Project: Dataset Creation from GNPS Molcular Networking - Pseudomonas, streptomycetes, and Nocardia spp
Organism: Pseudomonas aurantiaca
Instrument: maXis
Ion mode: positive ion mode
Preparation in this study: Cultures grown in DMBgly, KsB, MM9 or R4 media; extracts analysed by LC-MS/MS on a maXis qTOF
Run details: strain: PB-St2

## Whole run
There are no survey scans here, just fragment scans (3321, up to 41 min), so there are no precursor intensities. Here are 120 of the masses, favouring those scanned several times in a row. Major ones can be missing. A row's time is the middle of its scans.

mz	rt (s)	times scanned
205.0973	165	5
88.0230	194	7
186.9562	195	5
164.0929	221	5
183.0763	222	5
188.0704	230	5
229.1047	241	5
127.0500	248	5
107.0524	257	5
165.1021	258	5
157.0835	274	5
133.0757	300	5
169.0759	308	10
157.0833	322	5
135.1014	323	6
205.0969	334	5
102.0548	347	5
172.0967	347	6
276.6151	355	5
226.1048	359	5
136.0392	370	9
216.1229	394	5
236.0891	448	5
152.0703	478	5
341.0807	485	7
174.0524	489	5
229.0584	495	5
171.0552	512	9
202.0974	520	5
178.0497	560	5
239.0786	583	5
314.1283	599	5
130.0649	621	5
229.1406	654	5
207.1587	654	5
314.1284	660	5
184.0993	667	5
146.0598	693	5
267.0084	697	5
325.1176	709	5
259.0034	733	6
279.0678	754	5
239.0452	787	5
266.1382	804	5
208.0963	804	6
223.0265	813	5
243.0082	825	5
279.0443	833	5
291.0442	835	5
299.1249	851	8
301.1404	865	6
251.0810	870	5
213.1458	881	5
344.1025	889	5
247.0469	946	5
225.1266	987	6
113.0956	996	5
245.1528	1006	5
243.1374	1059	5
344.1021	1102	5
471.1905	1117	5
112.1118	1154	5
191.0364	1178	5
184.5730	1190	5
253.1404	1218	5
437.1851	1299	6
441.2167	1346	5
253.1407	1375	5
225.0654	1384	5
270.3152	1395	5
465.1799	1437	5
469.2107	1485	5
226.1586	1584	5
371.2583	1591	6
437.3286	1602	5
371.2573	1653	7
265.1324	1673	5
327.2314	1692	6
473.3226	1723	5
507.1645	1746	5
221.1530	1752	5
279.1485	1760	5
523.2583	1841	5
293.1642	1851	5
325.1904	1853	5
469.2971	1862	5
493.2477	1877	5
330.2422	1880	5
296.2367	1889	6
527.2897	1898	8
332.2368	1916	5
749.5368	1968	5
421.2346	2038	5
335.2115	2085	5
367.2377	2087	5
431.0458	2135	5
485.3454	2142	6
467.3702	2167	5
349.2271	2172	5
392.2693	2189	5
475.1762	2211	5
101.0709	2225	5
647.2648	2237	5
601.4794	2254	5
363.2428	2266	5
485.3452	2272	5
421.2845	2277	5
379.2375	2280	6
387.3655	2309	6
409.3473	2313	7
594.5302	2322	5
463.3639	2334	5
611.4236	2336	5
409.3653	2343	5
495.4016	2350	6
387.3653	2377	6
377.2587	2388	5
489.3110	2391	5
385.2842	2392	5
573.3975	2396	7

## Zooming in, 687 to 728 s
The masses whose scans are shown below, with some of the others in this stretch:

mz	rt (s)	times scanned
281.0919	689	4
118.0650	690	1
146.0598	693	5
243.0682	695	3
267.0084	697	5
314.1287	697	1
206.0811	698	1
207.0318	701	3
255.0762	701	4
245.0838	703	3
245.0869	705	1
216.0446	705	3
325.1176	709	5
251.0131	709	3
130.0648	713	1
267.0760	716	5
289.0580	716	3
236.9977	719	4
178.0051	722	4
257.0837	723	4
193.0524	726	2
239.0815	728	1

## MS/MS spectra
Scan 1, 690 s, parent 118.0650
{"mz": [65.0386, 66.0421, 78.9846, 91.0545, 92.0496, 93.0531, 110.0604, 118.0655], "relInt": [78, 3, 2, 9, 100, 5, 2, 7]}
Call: Composition C8H8N+; not identified further.
Annotated peaks:
m/z 65.0386 C5H5+ (C3H3N lost)
m/z 91.0545 C7H7+ (HCN lost)
m/z 92.0496 C6H6N+ (C2H2 lost)
m/z 118.0655 precursor

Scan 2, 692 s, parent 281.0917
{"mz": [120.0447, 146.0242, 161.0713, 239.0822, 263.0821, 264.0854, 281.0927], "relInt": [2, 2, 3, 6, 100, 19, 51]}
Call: Ion C16H13N2O3+, likely [M+H]+ of C16H12N2O3; structure open.
Annotated peaks:
m/z 239.0822 C14H11N2O2+ (C2H2O lost)
m/z 263.0821 C16H11N2O2+ (H2O lost)
m/z 281.0927 precursor

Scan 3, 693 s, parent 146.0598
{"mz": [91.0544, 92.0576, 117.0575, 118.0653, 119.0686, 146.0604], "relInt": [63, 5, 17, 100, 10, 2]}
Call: Composition C9H8NO+; not identified further.
Annotated peaks:
m/z 91.0544 C7H7+ (C2HNO lost)
m/z 117.0575 C8H7N+•
m/z 118.0653 C8H8N+ (CO lost)
m/z 146.0604 precursor

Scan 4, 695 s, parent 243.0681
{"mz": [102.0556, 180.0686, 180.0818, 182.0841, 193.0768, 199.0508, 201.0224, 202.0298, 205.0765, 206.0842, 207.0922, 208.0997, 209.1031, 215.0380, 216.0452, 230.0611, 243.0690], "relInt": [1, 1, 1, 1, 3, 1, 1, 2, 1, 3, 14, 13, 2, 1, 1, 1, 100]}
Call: Ion C14H12ClN2+, likely [M+H]+ of C14H11ClN2; structure open.
Annotated peaks:
m/z 193.0768 C13H9N2+ (CH3Cl lost)
m/z 202.0298 C11H7ClN2+•
m/z 207.0922 C14H11N2+ (HCl lost)
m/z 208.0997 C14H12N2+•
m/z 215.0380 C12H8ClN2+ (C2H4 lost)
m/z 243.0690 precursor

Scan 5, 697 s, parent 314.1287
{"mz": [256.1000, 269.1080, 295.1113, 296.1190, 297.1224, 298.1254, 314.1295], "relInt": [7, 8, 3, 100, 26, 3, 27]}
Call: Ion C20H16N3O+, likely [M+H]+ of C20H15N3O; structure open.
Annotated peaks:
m/z 269.1080 C19H13N2+ (CH3NO lost)
m/z 296.1190 C20H14N3+ (H2O lost)
Chance of each structure for C20H15N3O [M+H]+:
OC1CNc2c1c1c3ccccc3[nH]c1c1[nH]c3ccccc3c21 (in silico) (0.14)
something else (0.86)

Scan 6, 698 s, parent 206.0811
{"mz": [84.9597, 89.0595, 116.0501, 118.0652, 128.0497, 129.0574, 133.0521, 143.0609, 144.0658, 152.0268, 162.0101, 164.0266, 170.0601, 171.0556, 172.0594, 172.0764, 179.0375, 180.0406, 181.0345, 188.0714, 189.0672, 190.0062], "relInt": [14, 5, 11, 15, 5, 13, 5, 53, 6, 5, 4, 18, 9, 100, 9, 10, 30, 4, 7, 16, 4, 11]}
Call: Ion formula probably C11H12NO3+. Much of the strong signal is not assigned to this ion.

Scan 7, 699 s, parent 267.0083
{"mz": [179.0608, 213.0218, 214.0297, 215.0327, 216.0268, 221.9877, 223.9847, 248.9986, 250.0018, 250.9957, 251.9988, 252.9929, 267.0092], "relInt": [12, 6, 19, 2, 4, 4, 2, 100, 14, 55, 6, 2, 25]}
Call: Ion C12H9Cl2N2O+, likely [M+H]+ of C12H8Cl2N2O; structure open.
Annotated peaks:
m/z 179.0608 C12H7N2+
m/z 213.0218 C12H6ClN2+
m/z 214.0297 C12H7ClN2+•
m/z 248.9986 C12H7Cl2N2+ (H2O lost)
m/z 267.0092 precursor

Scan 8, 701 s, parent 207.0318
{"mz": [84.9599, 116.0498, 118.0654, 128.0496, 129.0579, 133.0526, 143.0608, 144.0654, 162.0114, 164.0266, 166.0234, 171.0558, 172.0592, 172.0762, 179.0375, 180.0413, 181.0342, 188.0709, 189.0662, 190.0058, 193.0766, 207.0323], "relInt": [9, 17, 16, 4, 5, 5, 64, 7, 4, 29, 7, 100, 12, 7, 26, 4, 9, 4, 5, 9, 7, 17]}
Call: Ion C10H8ClN2O+, likely [M+H]+ of C10H7ClN2O; structure open.
Annotated peaks:
m/z 116.0498 C8H6N+ (C2H2ClNO lost)
m/z 118.0654 C8H8N+ (C2ClNO lost)
m/z 128.0496 C9H6N+ (CH2ClNO lost)
m/z 143.0608 C9H7N2+ (CHClO lost)
m/z 164.0266 C9H7ClN+ (HNCO lost)
m/z 171.0558 C10H7N2O+ (HCl lost)
m/z 179.0375 C9H8ClN2+ (CO lost)
m/z 190.0058 C10H5ClNO+ (NH3 lost)
m/z 207.0323 precursor

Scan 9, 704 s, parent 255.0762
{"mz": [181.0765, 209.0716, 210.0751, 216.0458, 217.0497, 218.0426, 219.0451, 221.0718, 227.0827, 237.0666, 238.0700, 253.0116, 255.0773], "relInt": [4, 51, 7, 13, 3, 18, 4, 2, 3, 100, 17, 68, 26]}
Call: Ion formula probably C14H11N2O3+. This spectrum alone may not be enough to confirm it.
Annotated peaks:
m/z 181.0765 C12H9N2+ (C2H2O3 lost)
m/z 209.0716 C13H9N2O+ (CH2O2 lost)
m/z 237.0666 C14H9N2O2+ (H2O lost)
m/z 255.0773 precursor
Chance of each structure for C14H10N2O3 [M+H]+:
9H-Pyrido(3,4-b)indole-3-carboxylic acid, 1-acetyl-, CC(=O)c1nc(C(=O)O)cc2c1[nH]c1ccccc12 (0.08)
O=C(O)c1cc2c([nH]c3ccccc32)c(C=CO)n1 (in silico) (0.03)
something else (0.89)

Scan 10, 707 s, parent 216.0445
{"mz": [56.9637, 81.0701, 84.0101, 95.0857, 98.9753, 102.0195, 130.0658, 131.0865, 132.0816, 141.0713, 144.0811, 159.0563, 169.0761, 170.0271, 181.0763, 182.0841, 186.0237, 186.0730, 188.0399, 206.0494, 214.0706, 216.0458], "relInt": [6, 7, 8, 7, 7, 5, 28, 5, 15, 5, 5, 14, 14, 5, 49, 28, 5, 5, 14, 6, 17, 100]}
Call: Fragments with one fitting formula: 132.0816 C9H10N+, 102.0195 C3H4NO3+, 81.0701 C6H9+. Formula: undetermined. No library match.

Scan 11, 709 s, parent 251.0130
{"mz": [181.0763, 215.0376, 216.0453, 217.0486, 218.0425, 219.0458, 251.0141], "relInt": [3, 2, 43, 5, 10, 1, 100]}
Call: Ion C12H9Cl2N2+, likely [M+H]+ of C12H8Cl2N2; structure open.
Annotated peaks:
m/z 181.0763 C12H9N2+ (Cl2 lost)
m/z 216.0453 C12H9ClN2+•
m/z 251.0141 precursor

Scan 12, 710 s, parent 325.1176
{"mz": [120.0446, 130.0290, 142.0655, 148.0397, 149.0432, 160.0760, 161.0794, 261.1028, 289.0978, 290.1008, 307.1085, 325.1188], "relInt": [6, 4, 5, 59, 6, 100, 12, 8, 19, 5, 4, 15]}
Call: Ion C18H17N2O4+, likely [M+H]+ of C18H16N2O4; structure open.
Annotated peaks:
m/z 120.0446 C7H6NO+
m/z 142.0655 C10H8N+
m/z 148.0397 C8H6NO2+
m/z 160.0760 C10H10NO+
m/z 261.1028 C17H13N2O+ (CH2O2 + H2O lost)
m/z 289.0978 C18H13N2O2+ (2 H2O lost)
m/z 325.1188 precursor

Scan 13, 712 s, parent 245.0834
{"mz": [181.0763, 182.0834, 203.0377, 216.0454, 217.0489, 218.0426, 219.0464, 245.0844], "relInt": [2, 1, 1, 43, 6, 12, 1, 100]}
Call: Ion C14H14ClN2+, likely [M+H]+ of C14H13ClN2; structure open. Likely class: Harmala alkaloids.
Annotated peaks:
m/z 181.0763 C12H9N2+ (C2H5Cl lost)
m/z 216.0454 C12H9ClN2+•
m/z 245.0844 precursor
Chance of each structure for C14H13ClN2 [M+H]+:
CCCc1nccc2c1[nH]c1ccc(Cl)cc12 (in silico) (0.19)
3-chloro-1-propyl-9H-pyrido[3,4-b]indole, CCCc1nc(Cl)cc2c1[nH]c1ccccc12 (0.07)
something else (0.74)

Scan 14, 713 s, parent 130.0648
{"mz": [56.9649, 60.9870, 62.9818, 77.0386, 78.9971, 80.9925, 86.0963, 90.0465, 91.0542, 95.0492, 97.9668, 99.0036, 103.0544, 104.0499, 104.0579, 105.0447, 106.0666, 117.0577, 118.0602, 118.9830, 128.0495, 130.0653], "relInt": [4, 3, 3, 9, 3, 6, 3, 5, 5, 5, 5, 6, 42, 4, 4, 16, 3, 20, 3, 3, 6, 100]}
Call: Ion C9H8N+, likely [M+H]+ of C9H7N; structure open.
Annotated peaks:
m/z 77.0386 C6H5+ (C3H3N lost)
m/z 90.0465 C7H6+•
m/z 91.0542 C7H7+ (C2HN lost)
m/z 103.0544 C8H7+ (HCN lost)
m/z 104.0499 C7H6N+ (C2H2 lost)
m/z 117.0577 C8H7N+•
m/z 130.0653 precursor

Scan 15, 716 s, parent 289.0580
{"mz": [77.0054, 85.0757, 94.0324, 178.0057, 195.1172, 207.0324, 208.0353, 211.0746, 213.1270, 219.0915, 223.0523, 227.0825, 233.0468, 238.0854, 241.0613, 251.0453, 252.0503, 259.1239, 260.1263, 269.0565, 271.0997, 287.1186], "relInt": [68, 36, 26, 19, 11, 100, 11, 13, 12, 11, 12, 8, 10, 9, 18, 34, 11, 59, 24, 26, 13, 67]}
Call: Composition C15H10N2NaO3+; not identified further. Another ion of the same compound would help confirm this. Much of the strong signal is not assigned to this ion.

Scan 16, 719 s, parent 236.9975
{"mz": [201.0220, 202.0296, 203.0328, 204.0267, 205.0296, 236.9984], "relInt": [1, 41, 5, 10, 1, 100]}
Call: Ion C11H7Cl2N2+, likely [M+H]+ of C11H6Cl2N2; structure open.
Annotated peaks:
m/z 202.0296 C11H7ClN2+•
m/z 236.9984 precursor
Chance of each structure for C11H6Cl2N2 [M+H]+:
7,8-dichloropyrido[1,2-a]benzimidazole, Clc1cc2nc3ccccn3c2cc1Cl (0.08)
1,6-dichloro-9H-pyrido[3,4-b]indole, Clc1ccc2[nH]c3c(Cl)nccc3c2c1 (0.05)
something else (0.87)

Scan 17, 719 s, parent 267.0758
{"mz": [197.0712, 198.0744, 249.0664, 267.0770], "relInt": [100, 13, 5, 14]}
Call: Ion C15H11N2O3+, likely [M+H]+ of C15H10N2O3; structure open.
Annotated peaks:
m/z 197.0712 C12H9N2O+ (C3H2O2 lost)
m/z 249.0664 C15H9N2O2+ (H2O lost)
m/z 267.0770 precursor

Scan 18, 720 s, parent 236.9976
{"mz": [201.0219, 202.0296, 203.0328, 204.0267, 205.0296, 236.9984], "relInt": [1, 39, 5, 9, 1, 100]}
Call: Ion C11H7Cl2N2+, likely [M+H]+ of C11H6Cl2N2; structure open.
Annotated peaks:
m/z 202.0296 C11H7ClN2+•
m/z 236.9984 precursor
Chance of each structure for C11H6Cl2N2 [M+H]+:
7,8-dichloropyrido[1,2-a]benzimidazole, Clc1cc2nc3ccccn3c2cc1Cl (0.08)
1,6-dichloro-9H-pyrido[3,4-b]indole, Clc1ccc2[nH]c3c(Cl)nccc3c2c1 (0.05)
something else (0.87)

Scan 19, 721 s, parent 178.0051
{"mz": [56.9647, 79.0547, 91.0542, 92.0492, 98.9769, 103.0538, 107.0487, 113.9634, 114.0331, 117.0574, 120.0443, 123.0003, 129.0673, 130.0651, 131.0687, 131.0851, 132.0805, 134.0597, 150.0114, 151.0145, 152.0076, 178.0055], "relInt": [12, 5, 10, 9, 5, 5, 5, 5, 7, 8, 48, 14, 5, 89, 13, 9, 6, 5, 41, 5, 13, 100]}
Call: Mass differences fit CO to 150.0114. Formula: undetermined. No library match.

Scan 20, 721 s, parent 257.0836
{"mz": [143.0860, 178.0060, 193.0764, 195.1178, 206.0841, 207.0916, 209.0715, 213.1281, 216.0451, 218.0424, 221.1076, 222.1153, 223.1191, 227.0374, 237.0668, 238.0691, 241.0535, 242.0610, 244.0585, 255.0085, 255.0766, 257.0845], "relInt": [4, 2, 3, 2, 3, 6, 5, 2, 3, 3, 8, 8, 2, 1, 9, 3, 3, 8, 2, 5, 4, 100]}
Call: Composition C15H14ClN2+; not identified further.

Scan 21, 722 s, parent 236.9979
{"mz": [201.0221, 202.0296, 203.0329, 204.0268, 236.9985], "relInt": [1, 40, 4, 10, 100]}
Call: Ion C11H7Cl2N2+, likely [M+H]+ of C11H6Cl2N2; structure open.
Annotated peaks:
m/z 202.0296 C11H7ClN2+•
m/z 236.9985 precursor

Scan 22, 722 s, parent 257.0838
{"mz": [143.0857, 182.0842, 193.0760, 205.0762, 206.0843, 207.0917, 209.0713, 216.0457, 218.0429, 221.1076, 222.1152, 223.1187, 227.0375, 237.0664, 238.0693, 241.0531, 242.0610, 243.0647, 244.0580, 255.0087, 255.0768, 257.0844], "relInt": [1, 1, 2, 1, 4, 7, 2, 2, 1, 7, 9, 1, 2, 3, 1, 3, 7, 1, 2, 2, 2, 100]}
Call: Composition C15H14ClN2+; not identified further.
Annotated peaks:
m/z 143.0857 C11H11+
m/z 182.0842 C12H10N2+•
m/z 193.0760 C13H9N2+ (C2H5Cl lost)
m/z 207.0917 C14H11N2+ (CH3Cl lost)
m/z 216.0457 C12H9ClN2+•
m/z 221.1076 C15H13N2+ (HCl lost)
m/z 222.1152 C15H14N2+•
m/z 227.0375 C13H8ClN2+ (C2H6 lost)
m/z 241.0531 C14H10ClN2+ (CH4 lost)
m/z 242.0610 C14H11ClN2+•
m/z 257.0844 precursor

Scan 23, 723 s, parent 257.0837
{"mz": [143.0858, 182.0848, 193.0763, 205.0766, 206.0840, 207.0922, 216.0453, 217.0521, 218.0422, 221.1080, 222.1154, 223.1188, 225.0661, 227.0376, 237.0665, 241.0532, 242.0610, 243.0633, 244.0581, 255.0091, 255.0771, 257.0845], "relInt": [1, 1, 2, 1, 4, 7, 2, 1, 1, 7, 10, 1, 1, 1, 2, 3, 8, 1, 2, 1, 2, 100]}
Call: Composition C15H14ClN2+; not identified further.
Annotated peaks:
m/z 143.0858 C11H11+
m/z 182.0848 C12H10N2+•
m/z 193.0763 C13H9N2+ (C2H5Cl lost)
m/z 207.0922 C14H11N2+ (CH3Cl lost)
m/z 216.0453 C12H9ClN2+•
m/z 217.0521 C12H10ClN2+ (C3H4 lost)
m/z 221.1080 C15H13N2+ (HCl lost)
m/z 222.1154 C15H14N2+•
m/z 227.0376 C13H8ClN2+ (C2H6 lost)
m/z 241.0532 C14H10ClN2+ (CH4 lost)
m/z 242.0610 C14H11ClN2+•

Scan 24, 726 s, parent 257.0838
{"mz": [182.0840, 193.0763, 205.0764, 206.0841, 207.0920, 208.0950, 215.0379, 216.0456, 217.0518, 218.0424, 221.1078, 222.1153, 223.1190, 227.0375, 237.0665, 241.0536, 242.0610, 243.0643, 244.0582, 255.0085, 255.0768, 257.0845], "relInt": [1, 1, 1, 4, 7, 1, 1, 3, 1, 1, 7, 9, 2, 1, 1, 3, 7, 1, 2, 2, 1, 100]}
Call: Composition C15H14ClN2+; not identified further.
Annotated peaks:
m/z 182.0840 C12H10N2+•
m/z 193.0763 C13H9N2+ (C2H5Cl lost)
m/z 207.0920 C14H11N2+ (CH3Cl lost)
m/z 215.0379 C12H8ClN2+ (C3H6 lost)
m/z 216.0456 C12H9ClN2+•
m/z 221.1078 C15H13N2+ (HCl lost)
m/z 222.1153 C15H14N2+•
m/z 227.0375 C13H8ClN2+ (C2H6 lost)
m/z 241.0536 C14H10ClN2+ (CH4 lost)
m/z 242.0610 C14H11ClN2+•
m/z 257.0845 precursor

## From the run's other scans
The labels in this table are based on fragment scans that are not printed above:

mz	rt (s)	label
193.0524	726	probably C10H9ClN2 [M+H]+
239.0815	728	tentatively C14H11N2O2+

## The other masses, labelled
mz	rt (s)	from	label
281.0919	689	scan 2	probably C16H12N2O3 [M+H]+
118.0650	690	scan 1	C8H8N+
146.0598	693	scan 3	C9H8NO+
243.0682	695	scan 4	probably C14H11ClN2 [M+H]+
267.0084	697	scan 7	probably C12H8Cl2N2O [M+H]+
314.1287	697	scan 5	probably C20H15N3O [M+H]+
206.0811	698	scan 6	tentatively C11H12NO3+ (the spectrum may be mixed)
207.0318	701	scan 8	probably C10H7ClN2O [M+H]+
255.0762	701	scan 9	tentatively C14H11N2O3+
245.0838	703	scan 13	probably C14H13ClN2 [M+H]+
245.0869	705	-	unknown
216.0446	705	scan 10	unknown
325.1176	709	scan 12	probably C18H16N2O4 [M+H]+
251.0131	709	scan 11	probably C12H8Cl2N2 [M+H]+
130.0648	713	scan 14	probably C9H7N [M+H]+
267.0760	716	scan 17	probably C15H10N2O3 [M+H]+
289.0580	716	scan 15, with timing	probably [M+Na]+ of the molecule that gives 267.0760 (C15H10N2O3)
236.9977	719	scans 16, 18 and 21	probably C11H6Cl2N2 [M+H]+
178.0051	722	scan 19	unknown
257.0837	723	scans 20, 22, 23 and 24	probably C15H14ClN2+

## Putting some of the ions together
- At 716 s, 2 masses probably come from one molecule, C15H10N2O3: 267.0760 [M+H]+ and 289.0580 [M+Na]+.